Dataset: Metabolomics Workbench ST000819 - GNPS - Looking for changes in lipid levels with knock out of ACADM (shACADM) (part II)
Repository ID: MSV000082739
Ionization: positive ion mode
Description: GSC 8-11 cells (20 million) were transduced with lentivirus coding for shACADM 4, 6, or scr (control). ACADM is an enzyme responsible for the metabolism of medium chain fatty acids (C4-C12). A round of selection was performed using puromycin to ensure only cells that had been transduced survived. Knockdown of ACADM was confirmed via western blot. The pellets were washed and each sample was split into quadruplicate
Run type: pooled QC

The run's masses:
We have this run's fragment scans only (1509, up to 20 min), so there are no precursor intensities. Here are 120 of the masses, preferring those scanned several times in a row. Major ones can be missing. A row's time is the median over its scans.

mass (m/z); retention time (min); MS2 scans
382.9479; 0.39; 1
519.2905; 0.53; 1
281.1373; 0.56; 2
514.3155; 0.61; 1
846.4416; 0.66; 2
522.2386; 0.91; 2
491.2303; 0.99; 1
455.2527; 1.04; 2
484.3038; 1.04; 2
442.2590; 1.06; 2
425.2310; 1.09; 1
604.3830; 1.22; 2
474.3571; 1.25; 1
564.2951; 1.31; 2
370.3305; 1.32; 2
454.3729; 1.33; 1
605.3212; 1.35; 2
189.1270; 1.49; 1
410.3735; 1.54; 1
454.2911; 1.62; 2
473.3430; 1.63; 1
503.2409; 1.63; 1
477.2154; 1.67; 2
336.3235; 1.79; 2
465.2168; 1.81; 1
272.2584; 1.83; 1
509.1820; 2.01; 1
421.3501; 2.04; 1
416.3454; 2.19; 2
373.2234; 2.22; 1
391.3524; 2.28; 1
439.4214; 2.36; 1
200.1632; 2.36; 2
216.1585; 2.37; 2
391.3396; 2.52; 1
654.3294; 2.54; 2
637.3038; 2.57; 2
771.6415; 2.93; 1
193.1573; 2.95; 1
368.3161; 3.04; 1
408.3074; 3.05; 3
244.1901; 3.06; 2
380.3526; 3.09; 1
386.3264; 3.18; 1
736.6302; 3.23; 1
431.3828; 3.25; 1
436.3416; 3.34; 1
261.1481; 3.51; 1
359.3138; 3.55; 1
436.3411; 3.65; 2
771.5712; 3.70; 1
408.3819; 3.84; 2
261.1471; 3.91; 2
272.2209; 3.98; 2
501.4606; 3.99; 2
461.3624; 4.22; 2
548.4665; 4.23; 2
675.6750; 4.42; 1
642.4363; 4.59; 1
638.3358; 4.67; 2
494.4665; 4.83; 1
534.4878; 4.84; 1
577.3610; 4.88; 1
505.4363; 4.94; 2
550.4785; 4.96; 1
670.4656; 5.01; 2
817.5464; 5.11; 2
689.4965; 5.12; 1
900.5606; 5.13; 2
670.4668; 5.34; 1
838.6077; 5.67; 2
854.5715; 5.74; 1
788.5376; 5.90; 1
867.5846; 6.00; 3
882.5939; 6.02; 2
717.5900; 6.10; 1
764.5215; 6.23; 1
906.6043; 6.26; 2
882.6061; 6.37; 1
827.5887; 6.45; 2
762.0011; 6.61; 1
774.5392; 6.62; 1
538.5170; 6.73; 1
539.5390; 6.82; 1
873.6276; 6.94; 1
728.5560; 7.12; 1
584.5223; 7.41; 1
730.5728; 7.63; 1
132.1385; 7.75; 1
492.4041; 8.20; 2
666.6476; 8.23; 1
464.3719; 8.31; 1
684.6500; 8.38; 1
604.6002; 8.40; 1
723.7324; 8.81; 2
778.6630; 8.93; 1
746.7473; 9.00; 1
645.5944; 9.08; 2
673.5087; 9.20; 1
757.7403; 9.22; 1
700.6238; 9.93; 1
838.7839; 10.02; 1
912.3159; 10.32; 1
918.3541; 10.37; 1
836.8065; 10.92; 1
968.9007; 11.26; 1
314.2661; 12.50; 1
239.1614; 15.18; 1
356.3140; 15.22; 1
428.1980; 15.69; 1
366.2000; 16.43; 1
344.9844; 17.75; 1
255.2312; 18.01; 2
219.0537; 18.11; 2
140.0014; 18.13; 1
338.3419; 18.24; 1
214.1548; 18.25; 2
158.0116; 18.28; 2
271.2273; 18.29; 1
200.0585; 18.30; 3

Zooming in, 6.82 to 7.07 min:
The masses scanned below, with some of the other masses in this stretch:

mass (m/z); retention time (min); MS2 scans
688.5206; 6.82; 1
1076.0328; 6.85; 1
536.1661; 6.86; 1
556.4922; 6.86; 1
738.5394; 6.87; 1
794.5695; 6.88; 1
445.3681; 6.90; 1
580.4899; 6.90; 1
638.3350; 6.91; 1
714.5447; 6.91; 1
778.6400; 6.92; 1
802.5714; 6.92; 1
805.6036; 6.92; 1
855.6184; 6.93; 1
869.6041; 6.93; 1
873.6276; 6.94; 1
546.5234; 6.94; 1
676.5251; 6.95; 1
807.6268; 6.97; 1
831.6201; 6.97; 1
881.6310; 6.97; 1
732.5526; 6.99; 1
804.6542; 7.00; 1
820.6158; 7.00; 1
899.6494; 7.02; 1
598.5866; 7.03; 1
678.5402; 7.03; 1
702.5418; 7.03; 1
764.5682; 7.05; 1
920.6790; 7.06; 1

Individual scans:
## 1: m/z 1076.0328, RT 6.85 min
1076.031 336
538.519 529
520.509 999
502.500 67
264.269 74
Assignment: Composition C68H135N2O6+; not identified further. Much of the strong signal is not assigned to this ion.

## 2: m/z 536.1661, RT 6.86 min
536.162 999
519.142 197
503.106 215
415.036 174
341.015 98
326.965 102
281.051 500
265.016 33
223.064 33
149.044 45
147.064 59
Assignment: Likely siloxane background ion. (p = 0.95)

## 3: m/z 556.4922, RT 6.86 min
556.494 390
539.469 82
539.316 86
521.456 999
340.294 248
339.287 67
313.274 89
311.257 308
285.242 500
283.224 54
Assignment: diacylglycerol; DG 14:0_16:1; C33H62O5; [M+NH4]+.
Assigned peaks:
  283.224 C17H31O3+
  285.242 C17H33O3+
  311.257 C19H35O3+
  313.274 C19H37O3+
  339.287 C21H39O3+
  521.456 C33H61O4+ (loss of H2O + NH3)
  539.469 C33H63O5+ (loss of NH3)
  556.494 C33H66NO5+ (precursor)

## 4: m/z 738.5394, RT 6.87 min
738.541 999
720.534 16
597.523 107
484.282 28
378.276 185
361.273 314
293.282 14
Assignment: Ion C42H77NO7P+, likely [M+H]+ of C42H76NO7P; structure open. (p = 0.99). Class: Glycerophospholipids.
Assigned peaks:
  293.282 C20H37O+
  361.273 C23H37O3+
  484.282 C25H43NO6P+
  597.523 C40H69O3+
  720.534 C42H75NO6P+ (loss of H2O)
  738.541 C42H77NO7P+ (precursor)

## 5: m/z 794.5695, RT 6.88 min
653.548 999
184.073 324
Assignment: Best ion formula, uncertain: C45H81NO8P+.

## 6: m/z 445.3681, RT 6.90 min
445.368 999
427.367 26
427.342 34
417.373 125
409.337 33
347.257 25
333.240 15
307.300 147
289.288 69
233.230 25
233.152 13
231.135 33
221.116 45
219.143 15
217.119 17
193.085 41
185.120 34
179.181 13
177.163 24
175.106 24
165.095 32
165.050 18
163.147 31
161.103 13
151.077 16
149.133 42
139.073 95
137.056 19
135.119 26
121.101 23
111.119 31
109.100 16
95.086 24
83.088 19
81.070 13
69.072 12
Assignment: Composition C29H49O3+; not identified further. (p = 0.98).
Assigned peaks:
  81.070 C6H9+
  95.086 C7H11+
  109.100 C8H13+
  121.101 C9H13+
  149.133 C11H17+
  163.147 C12H19+
  177.163 C13H21+
  193.085 C11H13O3+
  221.116 C13H17O3+
  233.152 C15H21O2+
  289.288 C21H37+
  307.300 C21H39O+
  333.240 C21H33O3+
  347.257 C22H35O3+ (loss of C7H14)
  417.373 C28H49O2+ (loss of CO)
  445.368 C29H49O3+ (precursor)
Candidates for C29H48O3 [M+H]+, with the chance of each:
  CC(=CCC1=C(C)C(=O)C2(C)OC2(C)C1=O)CCCC(C)CCCC(C)CCCC(C)C, p=0.06
  Cc1c(C)c2c(c(C=O)c1O)CCC(C)(CCCC(C)CCCC(C)CCCC(C)C)O2, p=0.04
  something else, p=0.90

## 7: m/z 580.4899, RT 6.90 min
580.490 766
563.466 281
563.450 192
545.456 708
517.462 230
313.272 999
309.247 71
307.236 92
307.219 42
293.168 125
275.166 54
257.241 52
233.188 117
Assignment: Ion C35H66NO5+, likely [M+NH4]+ of C35H62O5; structure open. A better scan would help confirm this. (p = 0.85).
Assigned peaks:
  233.188 C16H25O+
  313.272 C19H37O3+
  517.462 C34H61O3+ (loss of CH5NO2)
  545.456 C35H61O4+ (loss of H2O + NH3)
  563.466 C35H63O5+ (loss of NH3)
  580.490 C35H66NO5+ (precursor)

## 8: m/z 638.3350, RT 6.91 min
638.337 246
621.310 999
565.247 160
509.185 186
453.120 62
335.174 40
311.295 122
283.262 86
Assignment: Best ion formula, uncertain: C33H54NO7P2+. (p = 0.59).
Assigned peaks:
  283.262 C18H35O2+
  311.295 C20H39O2+
  335.174 C12H33O6P2+
  453.120 C21H27O7P2+
  509.185 C25H35O7P2+
  565.247 C29H43O7P2+ (loss of C4H11N)
  621.310 C33H51O7P2+ (loss of NH3)
  638.337 C33H54NO7P2+ (precursor)
Candidates for C33H50O7P2 [M+NH4]+, with the chance of each:
  CC(C)(C)c1ccc(OP2OCC3(CO2)COP(=O)(Oc2ccc(C(C)(C)C)cc2C(C)(C)C)OC3)c(C(C)(C)C)c1, p=0.39
  something else, p=0.61

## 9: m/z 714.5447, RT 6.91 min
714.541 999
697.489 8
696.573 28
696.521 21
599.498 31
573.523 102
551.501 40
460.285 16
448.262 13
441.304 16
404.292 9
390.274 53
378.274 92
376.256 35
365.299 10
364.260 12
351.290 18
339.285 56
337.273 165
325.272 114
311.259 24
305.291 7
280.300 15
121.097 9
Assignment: Ion C40H77NO7P+, likely [M+H]+ of C40H76NO7P; structure open. (p = 0.95). Class: Glycerophospholipids.
Assigned peaks:
  280.300 C19H38N+
  311.259 C19H35O3+
  325.272 C20H37O3+
  337.273 C21H37O3+
  351.290 C22H39O3+
  364.260 C18H39NO4P+
  378.274 C19H41NO4P+
  390.274 C20H41NO4P+
  404.292 C21H43NO4P+
  460.285 C23H43NO6P+
  551.501 C35H67O4+
  573.523 C38H69O3+
  714.541 C40H77NO7P+ (precursor)

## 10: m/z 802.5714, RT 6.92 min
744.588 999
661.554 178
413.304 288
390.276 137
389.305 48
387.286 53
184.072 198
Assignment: Composition C47H81NO7P+; not identified further.

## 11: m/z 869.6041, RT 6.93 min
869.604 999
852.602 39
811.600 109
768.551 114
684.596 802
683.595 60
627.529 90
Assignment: Tentatively the lipid PS 42:4 (C48H86NO10P, [M+H]+). What was isolated is the M+1 isotope of that ion. (p = 0.56)

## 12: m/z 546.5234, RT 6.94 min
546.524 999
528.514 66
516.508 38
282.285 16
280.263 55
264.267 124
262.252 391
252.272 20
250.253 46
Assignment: Cer 36:2;O2, C36H69NO3, [M+H-H2O]+; ceramide by its class-specific fragments. Only the total of carbons and double bonds is known.
Assigned peaks:
  250.253 C17H32N+
  262.252 C18H32N+
  264.267 C18H34N+
  280.263 C18H34NO+
  528.514 C36H66NO+ (loss of H2O)
  546.524 C36H68NO2+ (precursor)

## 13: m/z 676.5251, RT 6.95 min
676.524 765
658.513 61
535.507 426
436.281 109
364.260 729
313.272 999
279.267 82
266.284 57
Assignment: Tentative: PE O-32:1 (C37H74NO7P, [M+H]+). (ether phosphatidylethanolamine).
Assigned peaks:
  266.284 C18H36N+
  313.272 C19H37O3+
  676.524 C37H75NO7P+ (precursor)

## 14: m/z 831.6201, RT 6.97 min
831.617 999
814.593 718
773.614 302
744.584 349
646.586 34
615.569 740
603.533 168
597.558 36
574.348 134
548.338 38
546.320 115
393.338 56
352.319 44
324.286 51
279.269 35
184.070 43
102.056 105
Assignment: Mass differences fit NH3 to 814.593. Small ions: 102.056 C4H8NO2+. No confident formula. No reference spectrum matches.

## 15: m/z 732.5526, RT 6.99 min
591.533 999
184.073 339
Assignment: Composition C40H79NO8P+; not identified further. (p = 0.94). Class: Glycerophospholipids.
Assigned peaks:
  184.073 C5H15NO4P+
  591.533 C38H71O4+

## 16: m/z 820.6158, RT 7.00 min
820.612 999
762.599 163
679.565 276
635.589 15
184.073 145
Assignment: [M+H]+ of PC O-40:6, C48H86NO7P (rule-based lipid annotation). Sum composition; the individual chains are not resolved.
Assigned peaks:
  184.073 C5H15NO4P+
  820.612 C48H87NO7P+ (precursor)

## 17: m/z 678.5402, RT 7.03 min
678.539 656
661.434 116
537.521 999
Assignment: Composition C37H77NO7P+; not identified further. (p = 0.98). Class: Glycerophospholipids.
Assigned peaks:
  537.521 C35H69O3+
  678.539 C37H77NO7P+ (precursor)

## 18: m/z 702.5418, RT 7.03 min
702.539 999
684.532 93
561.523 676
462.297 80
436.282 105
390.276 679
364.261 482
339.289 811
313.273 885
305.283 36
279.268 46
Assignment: Ion C39H77NO7P+, likely [M+H]+ of C39H76NO7P; structure open. (p = 0.98). Class: Glycerophospholipids.
Assigned peaks:
  279.268 C19H35O+
  305.283 C21H37O+
  313.273 C19H37O3+
  339.289 C21H39O3+
  390.276 C20H41NO4P+
  436.282 C21H43NO6P+
  462.297 C23H45NO6P+
  561.523 C37H69O3+
  684.532 C39H75NO6P+ (loss of H2O)
  702.539 C39H77NO7P+ (precursor)

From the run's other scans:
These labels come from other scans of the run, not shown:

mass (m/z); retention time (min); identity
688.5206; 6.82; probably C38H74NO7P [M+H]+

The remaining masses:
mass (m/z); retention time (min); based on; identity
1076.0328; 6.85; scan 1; probably C68H135N2O6+ (the spectrum may be mixed)
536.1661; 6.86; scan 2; probably a siloxane background ion
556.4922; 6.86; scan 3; DG 14:0_16:1, C33H62O5 [M+NH4]+
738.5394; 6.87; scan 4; probably C42H76NO7P [M+H]+
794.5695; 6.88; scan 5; tentatively C45H81NO8P+
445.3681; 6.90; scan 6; C29H49O3+
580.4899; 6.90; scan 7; probably C35H62O5 [M+NH4]+
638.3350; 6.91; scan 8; tentatively C33H54NO7P2+
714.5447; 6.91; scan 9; probably C40H76NO7P [M+H]+
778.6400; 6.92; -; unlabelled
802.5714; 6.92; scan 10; probably C47H81NO7P+
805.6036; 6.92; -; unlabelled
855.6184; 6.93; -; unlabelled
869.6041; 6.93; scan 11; perhaps an isotope peak of C48H87NO10P+
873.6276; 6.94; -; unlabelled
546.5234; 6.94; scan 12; Cer 36:2;O2, C36H69NO3 [M+H-H2O]+
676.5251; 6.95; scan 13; tentatively PE O-32:1 or an isomer, C37H74NO7P [M+H]+
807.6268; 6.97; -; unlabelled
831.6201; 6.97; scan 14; unlabelled
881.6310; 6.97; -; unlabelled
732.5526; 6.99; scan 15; C40H79NO8P+
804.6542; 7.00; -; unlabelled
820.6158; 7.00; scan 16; PC O-40:6, C48H86NO7P [M+H]+
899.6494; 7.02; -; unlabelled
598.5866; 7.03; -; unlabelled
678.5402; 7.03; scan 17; C37H77NO7P+
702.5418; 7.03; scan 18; probably C39H76NO7P [M+H]+
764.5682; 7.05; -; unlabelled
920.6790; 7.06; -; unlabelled